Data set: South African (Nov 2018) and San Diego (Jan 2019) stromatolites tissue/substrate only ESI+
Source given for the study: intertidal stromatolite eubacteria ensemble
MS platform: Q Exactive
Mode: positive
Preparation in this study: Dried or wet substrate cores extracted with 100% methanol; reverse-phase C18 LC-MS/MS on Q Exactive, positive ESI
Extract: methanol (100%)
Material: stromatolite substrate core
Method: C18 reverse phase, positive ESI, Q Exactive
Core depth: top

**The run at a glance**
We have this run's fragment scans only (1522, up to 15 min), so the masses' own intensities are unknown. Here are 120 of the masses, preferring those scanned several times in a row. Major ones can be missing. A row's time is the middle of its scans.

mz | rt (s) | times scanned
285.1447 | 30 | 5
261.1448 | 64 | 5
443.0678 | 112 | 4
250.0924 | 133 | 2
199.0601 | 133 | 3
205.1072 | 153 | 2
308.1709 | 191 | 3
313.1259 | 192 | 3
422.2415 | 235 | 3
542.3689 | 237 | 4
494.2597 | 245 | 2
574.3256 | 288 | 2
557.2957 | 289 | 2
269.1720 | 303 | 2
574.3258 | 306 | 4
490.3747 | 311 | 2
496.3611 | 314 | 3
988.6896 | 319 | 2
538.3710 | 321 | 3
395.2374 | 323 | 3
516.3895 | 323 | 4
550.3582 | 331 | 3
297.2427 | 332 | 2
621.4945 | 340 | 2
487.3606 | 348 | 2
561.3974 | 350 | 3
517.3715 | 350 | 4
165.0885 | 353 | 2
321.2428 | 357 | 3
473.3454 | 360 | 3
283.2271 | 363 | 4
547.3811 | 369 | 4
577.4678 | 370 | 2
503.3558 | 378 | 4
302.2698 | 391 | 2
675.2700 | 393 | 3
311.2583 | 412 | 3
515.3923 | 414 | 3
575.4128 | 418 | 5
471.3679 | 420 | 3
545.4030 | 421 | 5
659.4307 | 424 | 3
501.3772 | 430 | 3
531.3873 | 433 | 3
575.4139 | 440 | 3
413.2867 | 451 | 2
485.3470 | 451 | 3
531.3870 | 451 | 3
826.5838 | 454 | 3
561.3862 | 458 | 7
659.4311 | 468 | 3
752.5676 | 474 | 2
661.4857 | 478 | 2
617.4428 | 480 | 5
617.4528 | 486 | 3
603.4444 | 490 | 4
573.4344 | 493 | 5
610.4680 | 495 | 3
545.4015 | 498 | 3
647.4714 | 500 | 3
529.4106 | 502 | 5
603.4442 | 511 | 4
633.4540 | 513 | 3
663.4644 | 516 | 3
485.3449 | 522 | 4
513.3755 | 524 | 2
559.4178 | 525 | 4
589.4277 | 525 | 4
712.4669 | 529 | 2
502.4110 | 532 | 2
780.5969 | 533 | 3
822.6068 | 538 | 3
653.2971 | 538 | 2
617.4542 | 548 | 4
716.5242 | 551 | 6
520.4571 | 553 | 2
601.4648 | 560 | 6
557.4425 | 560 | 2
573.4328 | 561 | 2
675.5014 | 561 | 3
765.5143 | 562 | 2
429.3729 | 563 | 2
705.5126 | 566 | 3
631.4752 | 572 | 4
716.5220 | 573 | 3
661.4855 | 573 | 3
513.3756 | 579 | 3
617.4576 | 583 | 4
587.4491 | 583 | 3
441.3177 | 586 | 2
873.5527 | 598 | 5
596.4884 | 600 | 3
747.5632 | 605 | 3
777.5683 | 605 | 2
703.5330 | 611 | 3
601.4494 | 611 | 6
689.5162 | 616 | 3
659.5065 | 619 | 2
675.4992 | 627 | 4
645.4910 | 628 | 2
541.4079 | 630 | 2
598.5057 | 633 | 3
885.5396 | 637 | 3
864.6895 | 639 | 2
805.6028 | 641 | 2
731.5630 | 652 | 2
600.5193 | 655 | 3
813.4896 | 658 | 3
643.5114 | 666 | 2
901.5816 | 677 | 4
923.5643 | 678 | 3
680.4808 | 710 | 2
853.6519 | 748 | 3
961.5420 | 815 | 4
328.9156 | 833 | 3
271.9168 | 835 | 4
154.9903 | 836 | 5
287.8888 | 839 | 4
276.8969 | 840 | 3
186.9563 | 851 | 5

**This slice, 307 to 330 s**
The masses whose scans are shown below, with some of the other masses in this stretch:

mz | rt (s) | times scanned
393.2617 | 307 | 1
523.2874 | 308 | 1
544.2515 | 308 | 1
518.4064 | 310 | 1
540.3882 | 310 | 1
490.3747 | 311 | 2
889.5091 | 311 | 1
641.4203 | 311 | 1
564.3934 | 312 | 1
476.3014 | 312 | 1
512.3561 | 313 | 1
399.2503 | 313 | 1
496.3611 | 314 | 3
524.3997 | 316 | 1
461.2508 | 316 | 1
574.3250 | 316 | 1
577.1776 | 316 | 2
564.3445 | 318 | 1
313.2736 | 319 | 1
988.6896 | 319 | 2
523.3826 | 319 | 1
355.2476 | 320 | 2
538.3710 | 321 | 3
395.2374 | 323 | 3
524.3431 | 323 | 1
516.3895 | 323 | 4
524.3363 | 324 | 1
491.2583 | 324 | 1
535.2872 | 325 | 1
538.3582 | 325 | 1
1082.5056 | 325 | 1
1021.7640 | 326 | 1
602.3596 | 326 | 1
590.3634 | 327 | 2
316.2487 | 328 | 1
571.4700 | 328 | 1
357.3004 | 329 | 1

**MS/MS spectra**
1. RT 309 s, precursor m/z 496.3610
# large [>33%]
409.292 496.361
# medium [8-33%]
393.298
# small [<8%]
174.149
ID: Best ion formula, uncertain: C26H51NNaO6+. This scan alone may not settle the call. Confidence 0.72.
Annotated peaks: 393.298: C22H42NaO4+; 409.292: C22H42NaO5+ (C4H9NO lost); 496.361: C26H51NNaO6+ precursor

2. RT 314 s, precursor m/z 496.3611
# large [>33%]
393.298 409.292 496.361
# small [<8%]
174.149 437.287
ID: Best ion formula, uncertain: C26H51NNaO6+. This scan alone may not settle the call. Confidence 0.73.
Annotated peaks: 393.298: C22H42NaO4+; 409.292: C22H42NaO5+ (C4H9NO lost); 437.287: C23H42NaO6+ (C3H9N lost); 496.361: C26H51NNaO6+ precursor

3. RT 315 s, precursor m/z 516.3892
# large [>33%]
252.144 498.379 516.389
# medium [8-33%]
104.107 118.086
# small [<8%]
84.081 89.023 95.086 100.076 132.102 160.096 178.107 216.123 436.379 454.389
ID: Tentatively LDGCC 18:1, CCCCCCCCC=CCCCCCCCC(=O)OCC(O)COC(OCC[N+](C)(C)C)C(=O)[O-] or a related isomer (C28H53NO7, [M+H]+). Confidence 0.70.
Annotated peaks: 104.107: C5H14NO+; 118.086: C5H12NO2+; 252.144: C10H22NO6+; 454.389: C27H52NO4+ (CH2O3 lost); 498.379: C28H52NO6+ (H2O lost); 516.389: C28H54NO7+ precursor
Structure candidates for C28H53NO7 [M+H]+, most likely first: LDGCC 18:1, CCCCCCCCC=CCCCCCCCC(=O)OCC(O)COC(OCC[N+](C)(C)C)C(=O)[O-] (28%); other (72%)

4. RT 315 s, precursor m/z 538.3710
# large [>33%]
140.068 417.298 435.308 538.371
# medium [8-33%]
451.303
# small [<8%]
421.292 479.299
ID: Comes out with scan 3, and the two masses fit one molecule, C28H53NO7, as [M+H]+ there and [M+Na]+ here. That would make the ion C28H53NNaO7+.
Annotated peaks: 140.068: C5H11NNaO2+; 417.298: C24H42NaO4+; 435.308: C24H44NaO5+; 451.303: C24H44NaO6+ (C4H9NO lost); 538.371: C28H53NNaO7+ precursor

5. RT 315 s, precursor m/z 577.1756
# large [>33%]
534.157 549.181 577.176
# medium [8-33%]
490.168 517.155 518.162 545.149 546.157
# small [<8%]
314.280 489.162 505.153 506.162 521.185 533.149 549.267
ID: Neutral losses: CO to 549.181. Tentative formulas, best first: C24H33O16+, score 0.83. Under C24H33O16+: peaks explained: 549.181 C23H33O15+, 545.149 C23H29O15+, 533.149 C22H29O15+, 517.155 C22H29O14+. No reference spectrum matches.

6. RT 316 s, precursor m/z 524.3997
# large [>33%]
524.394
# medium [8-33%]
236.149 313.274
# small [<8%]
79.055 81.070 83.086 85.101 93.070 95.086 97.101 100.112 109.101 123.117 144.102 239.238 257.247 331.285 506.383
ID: Small ions: 123.117 C9H15+, 109.101 C8H13+, 100.112 C6H14N+, 95.086 C7H11+, 85.101 C6H13+, 83.086 C6H11+, 81.070 C6H9+, 79.055 C6H7+. Tentative formulas, best first: C27H58NO6S+, score 0.11. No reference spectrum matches.

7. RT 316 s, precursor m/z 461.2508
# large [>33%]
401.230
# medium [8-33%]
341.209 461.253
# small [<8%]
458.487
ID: Ion formula C24H38NaO7+; adduct and structure open. Confidence 0.92.
Annotated peaks: 341.209: C20H30NaO3+; 401.230: C22H34NaO5+ (C2H4O2 lost); 461.253: C24H38NaO7+ precursor
Structure candidates for C24H38O7 [M+Na]+, most likely first: klysimplexin E, C=C1CC2OC(C3C(C(C)C)C(O)CC(C)(OC(C)=O)C23)C(C)(OC(C)=O)CCC1O (26%); other (74%)

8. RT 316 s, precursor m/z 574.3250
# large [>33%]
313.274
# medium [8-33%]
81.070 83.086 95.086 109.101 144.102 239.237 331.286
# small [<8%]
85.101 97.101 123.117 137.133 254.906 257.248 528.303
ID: A weak lead: SQMG 16:0, C25H48O11S, [M+NH4]+. Confidence 0.59.
Annotated peaks: 81.070: C6H9+; 83.086: C6H11+; 85.101: C6H13+; 95.086: C7H11+; 97.101: C7H13+; 109.101: C8H13+; 123.117: C9H15+; 137.133: C10H17+; 239.237: C16H31O+; 257.248: C16H33O2+; 313.274: C19H37O3+; 331.286: C19H39O4+

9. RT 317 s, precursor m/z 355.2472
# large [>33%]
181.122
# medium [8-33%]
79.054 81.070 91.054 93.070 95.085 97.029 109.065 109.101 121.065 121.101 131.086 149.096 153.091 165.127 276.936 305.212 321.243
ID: Likely formula C20H34O5 ([M+H]+, ion C20H35O5+). Confidence 0.80.
Annotated peaks: 79.054: C6H7+; 81.070: C6H9+; 91.054: C7H7+; 93.070: C7H9+; 95.085: C7H11+; 97.029: C5H5O2+; 109.065: C7H9O+; 109.101: C8H13+; 121.065: C8H9O+; 121.101: C9H13+; 131.086: C10H11+; 149.096: C10H13O+; 153.091: C9H13O2+; 165.127: C11H17O+; 181.122: C11H17O2+; 305.212: C19H29O3+

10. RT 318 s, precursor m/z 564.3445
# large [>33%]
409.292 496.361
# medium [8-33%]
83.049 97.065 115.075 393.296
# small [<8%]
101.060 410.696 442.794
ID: Small ions: 101.060 C5H9O2+, 97.065 C6H9O+, 83.049 C5H7O+. No formula scored well. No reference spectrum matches.

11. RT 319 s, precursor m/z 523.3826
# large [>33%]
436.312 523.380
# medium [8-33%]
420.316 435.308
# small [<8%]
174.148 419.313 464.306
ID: Best ion formula, uncertain: C28H53NNaO6+. What was isolated is the M+1 isotope of that ion.

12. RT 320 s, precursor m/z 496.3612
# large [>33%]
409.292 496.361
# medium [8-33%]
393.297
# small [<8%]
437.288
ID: Best ion formula, uncertain: C26H51NNaO6+. This scan alone may not settle the call. Confidence 0.73.
Annotated peaks: 393.297: C22H42NaO4+; 409.292: C22H42NaO5+ (C4H9NO lost); 496.361: C26H51NNaO6+ precursor

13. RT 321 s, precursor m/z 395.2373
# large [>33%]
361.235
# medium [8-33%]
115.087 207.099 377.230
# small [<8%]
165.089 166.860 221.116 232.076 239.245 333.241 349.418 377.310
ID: Small ions: 115.087 C5H11N2O+. Tentative formulas, best first: C17H35N2O8+, score 0.24. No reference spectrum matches.

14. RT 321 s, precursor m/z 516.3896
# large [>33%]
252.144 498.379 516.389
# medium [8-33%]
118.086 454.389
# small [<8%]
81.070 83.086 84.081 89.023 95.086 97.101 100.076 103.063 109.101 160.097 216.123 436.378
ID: Tentatively LDGCC 18:1, CCCCCCCCC=CCCCCCCCC(=O)OCC(O)COC(OCC[N+](C)(C)C)C(=O)[O-] or a related isomer (C28H53NO7, [M+H]+). Confidence 0.70.
Annotated peaks: 100.076: C5H10NO+; 118.086: C5H12NO2+; 216.123: C10H18NO4+; 252.144: C10H22NO6+; 436.378: C27H50NO3+ (CH4O4 lost); 454.389: C27H52NO4+ (CH2O3 lost); 498.379: C28H52NO6+ (H2O lost); 516.389: C28H54NO7+ precursor
Structure candidates for C28H53NO7 [M+H]+, most likely first: LDGCC 18:1, CCCCCCCCC=CCCCCCCCC(=O)OCC(O)COC(OCC[N+](C)(C)C)C(=O)[O-] (28%); other (72%)

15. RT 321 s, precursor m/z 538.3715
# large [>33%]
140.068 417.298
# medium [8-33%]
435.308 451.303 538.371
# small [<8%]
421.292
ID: Comes out with scan 3, and together they fit one molecule, C28H53NO7, as [M+H]+ there and [M+Na]+ here. So this ion is probably C28H53NNaO7+.
Annotated peaks: 140.068: C5H11NNaO2+; 417.298: C24H42NaO4+; 421.292: C23H42NaO5+; 435.308: C24H44NaO5+; 451.303: C24H44NaO6+ (C4H9NO lost); 538.371: C28H53NNaO7+ precursor

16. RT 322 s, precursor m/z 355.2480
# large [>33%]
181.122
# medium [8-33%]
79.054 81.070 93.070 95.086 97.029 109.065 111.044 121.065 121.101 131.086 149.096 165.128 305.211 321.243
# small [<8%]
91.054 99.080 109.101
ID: Likely formula C20H34O5 ([M+H]+, ion C20H35O5+). Confidence 0.80.
Annotated peaks: 79.054: C6H7+; 81.070: C6H9+; 91.054: C7H7+; 93.070: C7H9+; 95.086: C7H11+; 97.029: C5H5O2+; 99.080: C6H11O+; 109.065: C7H9O+; 109.101: C8H13+; 111.044: C6H7O2+; 121.065: C8H9O+; 121.101: C9H13+; 131.086: C10H11+; 149.096: C10H13O+; 165.128: C11H17O+; 181.122: C11H17O2+; 305.211: C19H29O3+

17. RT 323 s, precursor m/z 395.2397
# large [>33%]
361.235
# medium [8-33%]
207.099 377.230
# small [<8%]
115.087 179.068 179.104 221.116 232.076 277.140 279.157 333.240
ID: Neutral losses: H2O to 377.230. Tentative formulas, best first: C20H36NaO6+, score 0.16. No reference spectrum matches.

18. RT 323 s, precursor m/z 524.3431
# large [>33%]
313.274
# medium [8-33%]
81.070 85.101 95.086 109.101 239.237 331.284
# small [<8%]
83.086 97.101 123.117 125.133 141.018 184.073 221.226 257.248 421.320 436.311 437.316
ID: Likely formula C25H46O10 ([M+NH4]+, ion C25H50NO10+). Confidence 0.97. Likely class: Fatty Acyls.
Annotated peaks: 81.070: C6H9+; 83.086: C6H11+; 85.101: C6H13+; 95.086: C7H11+; 97.101: C7H13+; 109.101: C8H13+; 123.117: C9H15+; 141.018: C6H5O4+; 239.237: C16H31O+; 257.248: C16H33O2+; 313.274: C19H37O3+; 331.284: C19H39O4+
Structure candidates for C25H46O10 [M+NH4]+, most likely first: CCCCCCCCCCCCCCCC(=O)OCC(O)COC1OC(C(=O)O)C(O)C(O)C1O (in silico) (15%); CCCCCCCCCCCCCCCC(=O)OCC(CO)OC1OC(C(=O)O)C(O)C(O)C1O (in silico) (5%); other (80%)

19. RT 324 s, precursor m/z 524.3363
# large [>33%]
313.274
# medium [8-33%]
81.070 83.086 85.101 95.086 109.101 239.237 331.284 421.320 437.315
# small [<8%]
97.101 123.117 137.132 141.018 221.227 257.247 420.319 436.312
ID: Tentative formulas, best first: C32H46NO5+, score 0.55; C25H51NO8P+, score 0.29. Under C32H46NO5+: assigned product ions: 331.284 C19H39O4+, 313.274 C19H37O3+, 257.247 C16H33O2+, 239.237 C16H31O+, 123.117 C9H15+, 109.101 C8H13+, 97.101 C7H13+, 95.086 C7H11+, 85.101 C6H13+, 83.086 C6H11+, 81.070 C6H9+. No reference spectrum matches.

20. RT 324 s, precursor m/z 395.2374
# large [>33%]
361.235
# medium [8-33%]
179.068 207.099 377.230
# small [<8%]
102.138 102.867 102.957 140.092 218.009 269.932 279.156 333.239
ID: Tentative formulas, best first: C17H35N2O8+, score 0.23. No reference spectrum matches.

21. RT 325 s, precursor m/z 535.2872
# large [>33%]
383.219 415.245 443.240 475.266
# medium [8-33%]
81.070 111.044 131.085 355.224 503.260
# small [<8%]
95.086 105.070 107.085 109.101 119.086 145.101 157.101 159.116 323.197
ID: Likely formula C27H44O9 ([M+Na]+, ion C27H44NaO9+). Confidence 0.94.
Annotated peaks: 81.070: C6H9+; 95.086: C7H11+; 105.070: C8H9+; 107.085: C8H11+; 109.101: C8H13+; 111.044: C6H7O2+; 119.086: C9H11+; 131.085: C10H11+; 145.101: C11H13+; 157.101: C12H13+; 159.116: C12H15+; 323.197: C20H28NaO2+; 355.224: C21H32NaO3+; 383.219: C22H32NaO4+; 415.245: C23H36NaO5+; 443.240: C24H36NaO6+ (C3H8O3 lost); 475.266: C25H40NaO7+ (C2H4O2 lost); 503.260: C26H40NaO8+ (CH4O lost)
Structure candidates for C27H44O9 [M+Na]+, most likely first: COC1CCC(C)(OC(C)=O)C2OC(CC1(C)O)C1C2C(C(C)C)CC(OC(C)=O)C1(C)OC(C)=O (37%); other (63%)

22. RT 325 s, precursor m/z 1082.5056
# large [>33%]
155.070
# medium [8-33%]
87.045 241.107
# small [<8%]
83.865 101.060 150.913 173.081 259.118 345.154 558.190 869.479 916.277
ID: Best ion formula, uncertain: C49H80NO25+. Confidence 0.53.
Annotated peaks: 87.045: C4H7O2+; 101.060: C5H9O2+; 155.070: C8H11O3+; 173.081: C8H13O4+; 241.107: C12H17O5+; 259.118: C12H19O6+; 345.154: C16H25O8+

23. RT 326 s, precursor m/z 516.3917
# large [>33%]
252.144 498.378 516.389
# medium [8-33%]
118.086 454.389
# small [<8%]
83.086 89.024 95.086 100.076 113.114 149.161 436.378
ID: Tentatively LDGCC 18:1, CCCCCCCCC=CCCCCCCCC(=O)OCC(O)COC(OCC[N+](C)(C)C)C(=O)[O-] or a related isomer (C28H53NO7, [M+H]+). Confidence 0.70.
Annotated peaks: 100.076: C5H10NO+; 118.086: C5H12NO2+; 252.144: C10H22NO6+; 436.378: C27H50NO3+ (CH4O4 lost); 454.389: C27H52NO4+ (CH2O3 lost); 498.378: C28H52NO6+ (H2O lost); 516.389: C28H54NO7+ precursor
Structure candidates for C28H53NO7 [M+H]+, most likely first: LDGCC 18:1, CCCCCCCCC=CCCCCCCCC(=O)OCC(O)COC(OCC[N+](C)(C)C)C(=O)[O-] (28%); other (72%)

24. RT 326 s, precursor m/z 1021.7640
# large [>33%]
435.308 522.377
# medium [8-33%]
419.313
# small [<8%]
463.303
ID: Best ion formula, uncertain: C56H106N2NaO12+. Confidence 0.66.

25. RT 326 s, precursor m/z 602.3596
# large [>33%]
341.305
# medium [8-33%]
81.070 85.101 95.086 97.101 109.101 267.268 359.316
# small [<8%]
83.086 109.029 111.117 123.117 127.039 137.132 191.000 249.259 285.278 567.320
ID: A weak lead: SQMG 18:0, C27H52O11S, [M+NH4]+. Confidence 0.61.
Annotated peaks: 81.070: C6H9+; 83.086: C6H11+; 85.101: C6H13+; 95.086: C7H11+; 97.101: C7H13+; 109.101: C8H13+; 111.117: C8H15+; 123.117: C9H15+; 267.268: C18H35O+; 285.278: C18H37O2+; 341.305: C21H41O3+; 359.316: C21H43O4+

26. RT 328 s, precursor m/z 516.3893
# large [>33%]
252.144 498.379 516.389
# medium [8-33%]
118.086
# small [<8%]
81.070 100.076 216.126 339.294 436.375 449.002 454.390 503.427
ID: Tentatively LDGCC 18:1, CCCCCCCCC=CCCCCCCCC(=O)OCC(O)COC(OCC[N+](C)(C)C)C(=O)[O-] or a related isomer (C28H53NO7, [M+H]+). Confidence 0.70.
Annotated peaks: 100.076: C5H10NO+; 118.086: C5H12NO2+; 252.144: C10H22NO6+; 454.390: C27H52NO4+ (CH2O3 lost); 498.379: C28H52NO6+ (H2O lost); 516.389: C28H54NO7+ precursor
Structure candidates for C28H53NO7 [M+H]+, most likely first: LDGCC 18:1, CCCCCCCCC=CCCCCCCCC(=O)OCC(O)COC(OCC[N+](C)(C)C)C(=O)[O-] (28%); other (72%)

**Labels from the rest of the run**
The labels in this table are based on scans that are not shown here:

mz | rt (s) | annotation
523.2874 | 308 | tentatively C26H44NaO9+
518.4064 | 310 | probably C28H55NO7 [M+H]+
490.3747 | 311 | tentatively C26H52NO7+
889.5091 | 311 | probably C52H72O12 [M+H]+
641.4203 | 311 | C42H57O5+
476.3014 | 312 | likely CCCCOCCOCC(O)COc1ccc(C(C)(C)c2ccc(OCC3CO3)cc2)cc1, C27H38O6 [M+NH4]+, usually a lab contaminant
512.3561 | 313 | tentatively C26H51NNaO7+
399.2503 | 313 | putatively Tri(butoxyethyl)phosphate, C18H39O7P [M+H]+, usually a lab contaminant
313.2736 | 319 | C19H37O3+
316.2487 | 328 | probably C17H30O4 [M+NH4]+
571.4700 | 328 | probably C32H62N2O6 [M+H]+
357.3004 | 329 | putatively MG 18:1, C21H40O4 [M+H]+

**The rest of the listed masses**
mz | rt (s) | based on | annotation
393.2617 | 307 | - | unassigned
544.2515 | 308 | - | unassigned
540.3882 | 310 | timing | probably [M+Na]+ of the molecule that gives 518.4064 (C28H55NO7)
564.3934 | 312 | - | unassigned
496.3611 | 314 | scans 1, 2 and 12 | tentatively C26H51NNaO6+
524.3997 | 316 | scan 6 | unassigned
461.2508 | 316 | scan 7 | C24H38NaO7+
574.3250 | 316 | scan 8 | tentatively SQMG 16:0, C25H48O11S [M+NH4]+
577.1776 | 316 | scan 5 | unassigned
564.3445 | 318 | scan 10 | unassigned
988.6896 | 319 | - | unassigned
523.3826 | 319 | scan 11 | perhaps an isotope peak of C28H53NNaO6+
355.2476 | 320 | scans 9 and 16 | probably C20H34O5 [M+H]+
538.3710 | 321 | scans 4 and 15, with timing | probably [M+Na]+ of the molecule that gives 516.3895 (tentatively LDGCC 18:1 or an isomer)
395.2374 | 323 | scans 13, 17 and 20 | unassigned
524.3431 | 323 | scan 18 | probably C25H46O10 [M+NH4]+
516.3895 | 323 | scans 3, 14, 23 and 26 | tentatively LDGCC 18:1 or an isomer, C28H53NO7 [M+H]+
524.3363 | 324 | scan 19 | unassigned
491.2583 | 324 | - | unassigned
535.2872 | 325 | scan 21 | probably C27H44O9 [M+Na]+
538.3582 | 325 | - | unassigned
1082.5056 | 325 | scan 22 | tentatively C49H80NO25+
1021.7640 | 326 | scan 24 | tentatively C56H106N2NaO12+
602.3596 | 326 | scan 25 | tentatively SQMG 18:0, C27H52O11S [M+NH4]+
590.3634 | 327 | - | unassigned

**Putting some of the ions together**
- At 310 s, 2 masses probably come from one molecule, C28H55NO7: 518.4064 [M+H]+ and 540.3882 [M+Na]+.
- At 323 s, 2 masses probably come from one molecule, tentatively LDGCC 18:1 or an isomer (C28H53NO7): 516.3895 [M+H]+ and 538.3710 [M+Na]+.